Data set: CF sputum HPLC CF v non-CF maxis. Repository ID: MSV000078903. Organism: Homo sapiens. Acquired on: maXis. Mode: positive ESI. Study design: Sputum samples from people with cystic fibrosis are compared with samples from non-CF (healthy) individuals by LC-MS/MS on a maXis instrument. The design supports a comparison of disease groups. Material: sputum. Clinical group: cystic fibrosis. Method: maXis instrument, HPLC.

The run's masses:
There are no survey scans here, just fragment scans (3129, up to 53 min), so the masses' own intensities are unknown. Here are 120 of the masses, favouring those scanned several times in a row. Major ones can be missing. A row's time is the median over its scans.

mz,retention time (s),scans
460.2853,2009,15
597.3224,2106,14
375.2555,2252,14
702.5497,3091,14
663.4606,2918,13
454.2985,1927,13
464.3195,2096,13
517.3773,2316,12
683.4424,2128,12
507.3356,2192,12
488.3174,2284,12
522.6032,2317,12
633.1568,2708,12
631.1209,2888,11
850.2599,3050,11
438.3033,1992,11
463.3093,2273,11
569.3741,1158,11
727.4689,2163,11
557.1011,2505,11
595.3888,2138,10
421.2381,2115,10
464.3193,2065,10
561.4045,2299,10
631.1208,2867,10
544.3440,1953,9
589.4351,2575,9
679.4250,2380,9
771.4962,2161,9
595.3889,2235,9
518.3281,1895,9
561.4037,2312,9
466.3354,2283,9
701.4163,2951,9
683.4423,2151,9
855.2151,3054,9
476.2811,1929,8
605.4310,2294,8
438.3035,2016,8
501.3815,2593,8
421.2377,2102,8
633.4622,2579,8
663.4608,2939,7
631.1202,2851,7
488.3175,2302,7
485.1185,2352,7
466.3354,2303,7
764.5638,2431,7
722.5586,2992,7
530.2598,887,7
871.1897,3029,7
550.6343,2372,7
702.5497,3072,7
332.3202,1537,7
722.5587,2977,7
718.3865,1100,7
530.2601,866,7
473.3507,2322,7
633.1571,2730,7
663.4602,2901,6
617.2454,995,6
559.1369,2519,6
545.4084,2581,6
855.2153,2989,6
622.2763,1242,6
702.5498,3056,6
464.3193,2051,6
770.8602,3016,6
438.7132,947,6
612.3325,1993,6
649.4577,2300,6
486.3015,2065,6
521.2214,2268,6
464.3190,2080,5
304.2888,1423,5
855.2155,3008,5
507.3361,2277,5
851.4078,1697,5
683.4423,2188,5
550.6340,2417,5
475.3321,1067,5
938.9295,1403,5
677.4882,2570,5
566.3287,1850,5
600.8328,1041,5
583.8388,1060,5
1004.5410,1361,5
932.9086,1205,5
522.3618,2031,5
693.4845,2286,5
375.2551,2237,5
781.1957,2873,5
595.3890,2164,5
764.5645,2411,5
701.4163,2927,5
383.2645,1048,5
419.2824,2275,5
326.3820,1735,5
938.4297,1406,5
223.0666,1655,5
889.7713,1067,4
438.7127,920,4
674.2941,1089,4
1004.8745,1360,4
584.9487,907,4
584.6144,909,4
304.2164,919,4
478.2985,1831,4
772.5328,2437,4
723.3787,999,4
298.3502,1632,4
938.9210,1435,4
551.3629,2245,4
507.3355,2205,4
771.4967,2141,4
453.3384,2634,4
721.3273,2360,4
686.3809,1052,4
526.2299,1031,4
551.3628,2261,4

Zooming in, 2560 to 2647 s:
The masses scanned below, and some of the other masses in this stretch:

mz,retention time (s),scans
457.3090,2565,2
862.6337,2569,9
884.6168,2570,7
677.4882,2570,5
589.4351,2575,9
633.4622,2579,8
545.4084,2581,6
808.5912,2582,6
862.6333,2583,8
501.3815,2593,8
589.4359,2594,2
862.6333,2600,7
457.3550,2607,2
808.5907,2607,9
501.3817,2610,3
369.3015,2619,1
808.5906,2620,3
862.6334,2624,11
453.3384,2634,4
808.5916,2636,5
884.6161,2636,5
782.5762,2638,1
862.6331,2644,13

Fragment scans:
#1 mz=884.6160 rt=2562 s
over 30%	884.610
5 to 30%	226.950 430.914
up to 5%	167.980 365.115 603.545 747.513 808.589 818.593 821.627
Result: A weak lead: Hex2Cer 34:1;O2, C46H87NO13, [M+Na]+. Another ion of the same compound would help confirm this. Confidence 0.57.
Peak formulas, by exact mass:
m/z 884.610 precursor
m/z 747.513 C38H76NaO12+
m/z 603.545 C43H71O+

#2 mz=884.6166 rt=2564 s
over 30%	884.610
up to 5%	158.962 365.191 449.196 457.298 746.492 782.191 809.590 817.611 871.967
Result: Ion formula C46H87NNaO13+; adduct and structure open. Confidence 0.94. Class: Sphingolipids. Another ion of the same compound would help confirm this.
Peak formulas, by exact mass:
m/z 884.610 precursor
m/z 809.590 C43H85O13+ (C3H2NNa lost)
m/z 746.492 C37H73NNaO12+

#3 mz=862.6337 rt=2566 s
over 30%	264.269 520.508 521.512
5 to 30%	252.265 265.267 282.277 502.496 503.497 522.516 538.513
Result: A weak lead: Hex2Cer 34:1;O2, C46H87NO13, [M+H]+. A better scan would help confirm this. Confidence 0.57.
Peak formulas, by exact mass:
m/z 538.513 C34H68NO3+
m/z 520.508 C34H66NO2+
m/z 502.496 C34H64NO+
m/z 282.277 C18H36NO+
m/z 264.269 C18H34N+
m/z 252.265 C17H34N+

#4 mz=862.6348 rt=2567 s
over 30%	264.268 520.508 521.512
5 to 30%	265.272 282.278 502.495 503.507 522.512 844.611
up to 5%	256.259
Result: A weak lead: Hex2Cer 34:1;O2, C46H87NO13, [M+H]+. A better scan would help confirm this. Confidence 0.56.
Peak formulas, by exact mass:
m/z 844.611 C46H86NO12+ (H2O lost)
m/z 520.508 C34H66NO2+
m/z 502.495 C34H64NO+
m/z 282.278 C18H36NO+
m/z 264.268 C18H34N+

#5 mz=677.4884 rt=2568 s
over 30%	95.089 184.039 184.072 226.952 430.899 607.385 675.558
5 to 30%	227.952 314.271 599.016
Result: A weak lead: PE 30:2, C35H66NO8P, [M+NH4]+.

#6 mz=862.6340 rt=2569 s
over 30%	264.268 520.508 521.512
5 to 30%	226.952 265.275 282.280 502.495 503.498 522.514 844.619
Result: A weak lead: Hex2Cer 34:1;O2, C46H87NO13, [M+H]+. A better scan would help confirm this. Confidence 0.55.
Peak formulas, by exact mass:
m/z 844.619 C46H86NO12+ (H2O lost)
m/z 520.508 C34H66NO2+
m/z 502.495 C34H64NO+
m/z 282.280 C18H36NO+
m/z 264.268 C18H34N+

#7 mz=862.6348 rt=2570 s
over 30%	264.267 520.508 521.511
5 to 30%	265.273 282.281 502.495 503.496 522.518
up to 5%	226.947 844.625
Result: A weak lead: Hex2Cer 34:1;O2, C46H87NO13, [M+H]+. A better scan would help confirm this. Confidence 0.55.
Peak formulas, by exact mass:
m/z 522.518 C34H68NO2+
m/z 520.508 C34H66NO2+
m/z 502.495 C34H64NO+
m/z 282.281 C18H36NO+
m/z 264.267 C18H34N+

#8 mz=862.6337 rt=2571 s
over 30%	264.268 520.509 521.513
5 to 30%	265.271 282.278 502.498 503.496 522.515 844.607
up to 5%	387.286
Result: A weak lead: Hex2Cer 34:1;O2, C46H87NO13, [M+H]+. A better scan would help confirm this. Confidence 0.53.
Peak formulas, by exact mass:
m/z 844.607 C46H86NO12+ (H2O lost)
m/z 520.509 C34H66NO2+
m/z 502.498 C34H64NO+
m/z 387.286 C25H39O3+
m/z 282.278 C18H36NO+
m/z 264.268 C18H34N+

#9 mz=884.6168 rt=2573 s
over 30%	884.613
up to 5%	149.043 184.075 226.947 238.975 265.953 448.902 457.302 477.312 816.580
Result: Ion formula probably C52H87NO8P+.

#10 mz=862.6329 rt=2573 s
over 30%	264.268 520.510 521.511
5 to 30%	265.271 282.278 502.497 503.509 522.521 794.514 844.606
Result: A weak lead: Hex2Cer 34:1;O2, C46H87NO13, [M+H]+. A better scan would help confirm this. Confidence 0.53.
Peak formulas, by exact mass:
m/z 844.606 C46H86NO12+ (H2O lost)
m/z 522.521 C34H68NO2+
m/z 520.510 C34H66NO2+
m/z 502.497 C34H64NO+
m/z 282.278 C18H36NO+
m/z 264.268 C18H34N+

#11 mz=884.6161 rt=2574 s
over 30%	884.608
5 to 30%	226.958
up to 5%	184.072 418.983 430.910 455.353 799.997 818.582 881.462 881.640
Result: A weak lead: PC 44:9, C52H86NO8P, [M+H]+.

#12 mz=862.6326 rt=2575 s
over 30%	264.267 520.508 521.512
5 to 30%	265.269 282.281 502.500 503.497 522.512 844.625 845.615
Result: A weak lead: Hex2Cer 34:1;O2, C46H87NO13, [M+H]+. A better scan would help confirm this. Confidence 0.52.
Peak formulas, by exact mass:
m/z 520.508 C34H66NO2+
m/z 502.500 C34H64NO+
m/z 282.281 C18H36NO+
m/z 264.267 C18H34N+

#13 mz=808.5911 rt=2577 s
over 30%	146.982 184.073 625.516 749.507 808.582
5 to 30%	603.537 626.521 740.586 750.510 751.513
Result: A weak lead: PC 38:5, C46H82NO8P, [M+H]+. Confidence 0.60.
Peak formulas, by exact mass:
m/z 808.582 precursor
m/z 749.507 C43H74O8P+ (C3H9N lost)
m/z 603.537 C39H71O4+

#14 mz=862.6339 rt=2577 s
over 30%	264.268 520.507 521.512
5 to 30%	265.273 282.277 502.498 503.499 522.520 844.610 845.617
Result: Ion formula probably C46H88NO13+. A better scan would help confirm this. Confidence 0.59.
Peak formulas, by exact mass:
m/z 844.610 C46H86NO12+ (H2O lost)
m/z 522.520 C34H68NO2+
m/z 520.507 C34H66NO2+
m/z 502.498 C34H64NO+
m/z 282.277 C18H36NO+
m/z 264.268 C18H34N+

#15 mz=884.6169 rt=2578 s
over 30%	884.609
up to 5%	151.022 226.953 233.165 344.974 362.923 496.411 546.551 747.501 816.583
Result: A weak lead: PC 44:8;O, C52H88NO9P, [M+H-H2O]+.

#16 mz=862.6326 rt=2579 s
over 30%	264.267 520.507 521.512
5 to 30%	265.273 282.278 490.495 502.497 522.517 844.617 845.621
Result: Ion C46H88NO13+, likely [M+H]+ of C46H87NO13; structure open. A better scan would help confirm this. Confidence 0.73.
Peak formulas, by exact mass:
m/z 844.617 C46H86NO12+ (H2O lost)
m/z 520.507 C34H66NO2+
m/z 502.497 C34H64NO+
m/z 490.495 C33H64NO+
m/z 282.278 C18H36NO+
m/z 264.267 C18H34N+

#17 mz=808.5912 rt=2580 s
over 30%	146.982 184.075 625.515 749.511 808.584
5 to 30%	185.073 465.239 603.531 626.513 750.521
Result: Probably PC 38:5, C46H82NO8P, as [M+H]+. Confidence 0.75.
Peak formulas, by exact mass:
m/z 808.584 precursor
m/z 749.511 C43H74O8P+ (C3H9N lost)
m/z 465.239 C25H38O6P+

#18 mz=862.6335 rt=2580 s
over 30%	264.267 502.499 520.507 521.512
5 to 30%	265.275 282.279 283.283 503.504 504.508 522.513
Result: Ion formula probably C46H88NO13+. A better scan would help confirm this. Confidence 0.72.
Peak formulas, by exact mass:
m/z 520.507 C34H66NO2+
m/z 504.508 C34H66NO+
m/z 502.499 C34H64NO+
m/z 282.279 C18H36NO+
m/z 264.267 C18H34N+

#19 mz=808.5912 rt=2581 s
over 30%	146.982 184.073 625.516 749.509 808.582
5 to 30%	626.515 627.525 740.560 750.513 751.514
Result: A weak lead: PC 38:5, C46H82NO8P, [M+H]+. Confidence 0.64.
Peak formulas, by exact mass:
m/z 808.582 precursor
m/z 749.509 C43H74O8P+ (C3H9N lost)
m/z 740.560 C42H79NO7P+ (C4H4O lost)
m/z 146.982 C4H4O4P+

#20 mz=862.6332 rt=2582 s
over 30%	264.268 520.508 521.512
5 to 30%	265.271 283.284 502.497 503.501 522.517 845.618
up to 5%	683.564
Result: Ion C46H88NO13+, likely [M+H]+ of C46H87NO13; structure open. A better scan would help confirm this. Confidence 0.78.
Peak formulas, by exact mass:
m/z 683.564 C44H75O5+
m/z 520.508 C34H66NO2+
m/z 502.497 C34H64NO+
m/z 264.268 C18H34N+

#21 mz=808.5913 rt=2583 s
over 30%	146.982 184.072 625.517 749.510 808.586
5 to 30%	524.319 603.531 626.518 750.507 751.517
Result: A weak lead: PC 38:5, C46H82NO8P, [M+H]+. A better scan would help confirm this. Confidence 0.68.
Peak formulas, by exact mass:
m/z 808.586 precursor
m/z 750.507 C42H73NO8P+ (C4H10 lost)
m/z 749.510 C43H74O8P+ (C3H9N lost)
m/z 184.072 C5H15NO4P+
m/z 146.982 C4H4O4P+

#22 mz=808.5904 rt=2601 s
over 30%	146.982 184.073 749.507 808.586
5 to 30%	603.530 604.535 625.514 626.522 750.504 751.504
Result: A weak lead: PC 36:2, C44H84NO8P, [M+Na]+. Confidence 0.58.
Peak formulas, by exact mass:
m/z 808.586 precursor
m/z 750.504 C40H74NNaO8P+ (C4H10 lost)
m/z 749.507 C41H75NaO8P+ (C3H9N lost)
m/z 146.982 C2H5NaO4P+

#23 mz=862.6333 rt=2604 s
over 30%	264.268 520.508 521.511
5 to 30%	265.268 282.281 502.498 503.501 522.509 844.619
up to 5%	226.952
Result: Ion C46H88NO13+, likely [M+H]+ of C46H87NO13; structure open. Confidence 0.96. Class: Sphingolipids.
Peak formulas, by exact mass:
m/z 844.619 C46H86NO12+ (H2O lost)
m/z 520.508 C34H66NO2+
m/z 502.498 C34H64NO+
m/z 282.281 C18H36NO+
m/z 264.268 C18H34N+

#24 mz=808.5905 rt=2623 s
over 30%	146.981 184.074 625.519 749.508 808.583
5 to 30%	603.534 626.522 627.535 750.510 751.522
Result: Ion formula probably C44H84NNaO8P+. Confidence 0.81. Class: Glycerophospholipids. A better scan would help confirm this.
Peak formulas, by exact mass:
m/z 808.583 precursor
m/z 751.522 C41H77NaO8P+ (C3H7N lost)
m/z 750.510 C40H74NNaO8P+ (C4H10 lost)
m/z 749.508 C41H75NaO8P+ (C3H9N lost)
m/z 146.981 C2H5NaO4P+

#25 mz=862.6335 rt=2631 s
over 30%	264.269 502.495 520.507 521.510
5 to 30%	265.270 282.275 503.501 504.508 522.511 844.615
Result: Ion C46H88NO13+, likely [M+H]+ of C46H87NO13; structure open. A better scan would help confirm this. Confidence 0.73.
Peak formulas, by exact mass:
m/z 844.615 C46H86NO12+ (H2O lost)
m/z 520.507 C34H66NO2+
m/z 504.508 C34H66NO+
m/z 502.495 C34H64NO+
m/z 282.275 C18H36NO+
m/z 264.269 C18H34N+

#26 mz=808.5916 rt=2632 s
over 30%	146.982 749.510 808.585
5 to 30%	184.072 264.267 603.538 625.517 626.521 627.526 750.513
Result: Ion formula C44H84NNaO8P+; adduct and structure open. Confidence 0.95. Class: Glycerophospholipids.
Peak formulas, by exact mass:
m/z 808.585 precursor
m/z 749.510 C41H75NaO8P+ (C3H9N lost)
m/z 603.538 C39H71O4+

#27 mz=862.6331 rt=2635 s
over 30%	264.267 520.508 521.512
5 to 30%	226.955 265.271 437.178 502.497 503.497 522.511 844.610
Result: Ion C46H88NO13+, likely [M+H]+ of C46H87NO13; structure open. A better scan would help confirm this. Confidence 0.72.
Peak formulas, by exact mass:
m/z 844.610 C46H86NO12+ (H2O lost)
m/z 520.508 C34H66NO2+
m/z 502.497 C34H64NO+
m/z 437.178 C22H29O9+
m/z 264.267 C18H34N+

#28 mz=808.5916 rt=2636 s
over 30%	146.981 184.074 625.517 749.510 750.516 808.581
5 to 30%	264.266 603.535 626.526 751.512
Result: Ion formula C44H84NNaO8P+; adduct and structure open. Confidence 0.95. Class: Glycerophospholipids.
Peak formulas, by exact mass:
m/z 808.581 precursor
m/z 749.510 C41H75NaO8P+ (C3H9N lost)
m/z 146.981 C2H5NaO4P+

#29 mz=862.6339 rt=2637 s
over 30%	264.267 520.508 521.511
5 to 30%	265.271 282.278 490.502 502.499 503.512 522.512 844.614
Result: Ion formula probably C46H88NO13+. A better scan would help confirm this. Confidence 0.67.
Peak formulas, by exact mass:
m/z 844.614 C46H86NO12+ (H2O lost)
m/z 520.508 C34H66NO2+
m/z 503.512 C35H67O+
m/z 502.499 C34H64NO+
m/z 282.278 C18H36NO+
m/z 264.267 C18H34N+

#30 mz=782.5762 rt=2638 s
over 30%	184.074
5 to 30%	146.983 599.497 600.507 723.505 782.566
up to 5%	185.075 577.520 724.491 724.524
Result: Probably PC 36:4, C44H80NO8P, as [M+H]+. Confidence 0.75.
Peak formulas, by exact mass:
m/z 782.566 precursor
m/z 724.524 C41H75NO7P+ (C3H6O lost)
m/z 146.983 C4H4O4P+

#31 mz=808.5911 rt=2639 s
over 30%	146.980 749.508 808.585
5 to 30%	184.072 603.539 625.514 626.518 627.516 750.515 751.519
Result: Ion formula C44H84NNaO8P+; adduct and structure open. Confidence 0.95. Class: Glycerophospholipids.
Peak formulas, by exact mass:
m/z 808.585 precursor
m/z 749.508 C41H75NaO8P+ (C3H9N lost)
m/z 146.980 C2H5NaO4P+

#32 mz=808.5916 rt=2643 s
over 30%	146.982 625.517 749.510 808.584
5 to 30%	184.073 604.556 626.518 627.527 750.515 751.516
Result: Ion formula C44H84NNaO8P+; adduct and structure open. Confidence 0.95. Class: Glycerophospholipids.
Peak formulas, by exact mass:
m/z 808.584 precursor
m/z 751.516 C41H77NaO8P+ (C3H7N lost)
m/z 749.510 C41H75NaO8P+ (C3H9N lost)
m/z 146.982 C2H5NaO4P+

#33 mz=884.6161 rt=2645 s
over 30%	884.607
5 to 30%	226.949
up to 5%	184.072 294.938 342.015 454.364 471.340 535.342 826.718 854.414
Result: Ion formula probably C52H87NO8P+. Confidence 0.51.
Peak formulas, by exact mass:
m/z 884.607 precursor
m/z 184.072 C5H15NO4P+

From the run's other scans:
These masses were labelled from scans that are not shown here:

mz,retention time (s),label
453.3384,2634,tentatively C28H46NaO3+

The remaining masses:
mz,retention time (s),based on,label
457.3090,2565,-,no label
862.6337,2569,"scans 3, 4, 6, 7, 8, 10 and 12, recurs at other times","tentatively Hex2Cer 34:1;O2, C46H87NO13 [M+H]+ (perhaps background, or a peak's tail)"
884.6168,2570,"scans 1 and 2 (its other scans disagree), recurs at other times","tentatively Hex2Cer 34:1;O2, C46H87NO13 [M+Na]+ (perhaps background, or a peak's tail)"
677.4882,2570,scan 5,"tentatively PE 30:2, C35H66NO8P [M+NH4]+"
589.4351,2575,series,"likely a PEG-type polymer or detergent, one of a series with steps of C2H4O"
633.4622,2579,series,"likely a PEG-type polymer or detergent, one of a series with steps of C2H4O"
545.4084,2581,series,"likely a PEG-type polymer or detergent, one of a series with steps of C2H4O"
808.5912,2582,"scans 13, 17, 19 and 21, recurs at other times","likely PC 38:5, C46H82NO8P [M+H]+ (perhaps background, or a peak's tail)"
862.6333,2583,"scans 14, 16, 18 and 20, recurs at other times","probably C46H87NO13 [M+H]+ (perhaps background, or a peak's tail)"
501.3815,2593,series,"likely a PEG-type polymer or detergent, one of a series with steps of C2H4O"
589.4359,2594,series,"likely a PEG-type polymer or detergent, one of a series with steps of C2H4O"
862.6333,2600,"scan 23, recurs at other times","probably C46H87NO13 [M+H]+ (perhaps background, or a peak's tail)"
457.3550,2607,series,"likely a PEG-type polymer or detergent, one of a series with steps of C2H4O"
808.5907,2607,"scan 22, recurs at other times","tentatively PC 36:2, C44H84NO8P [M+Na]+ (perhaps background, or a peak's tail)"
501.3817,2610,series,"likely a PEG-type polymer or detergent, one of a series with steps of C2H4O"
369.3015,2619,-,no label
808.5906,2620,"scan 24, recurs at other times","tentatively C44H84NNaO8P+ (perhaps background, or a peak's tail)"
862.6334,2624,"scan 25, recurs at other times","probably C46H87NO13 [M+H]+ (perhaps background, or a peak's tail)"
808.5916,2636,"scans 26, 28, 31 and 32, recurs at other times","C44H84NNaO8P+ (perhaps background, or a peak's tail)"
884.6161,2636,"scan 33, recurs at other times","tentatively C52H87NO8P+ (perhaps background, or a peak's tail)"
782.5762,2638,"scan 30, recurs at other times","likely PC 36:4, C44H80NO8P [M+H]+ (perhaps background, or a peak's tail)"
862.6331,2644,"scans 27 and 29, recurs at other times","probably C46H87NO13 [M+H]+ (perhaps background, or a peak's tail)"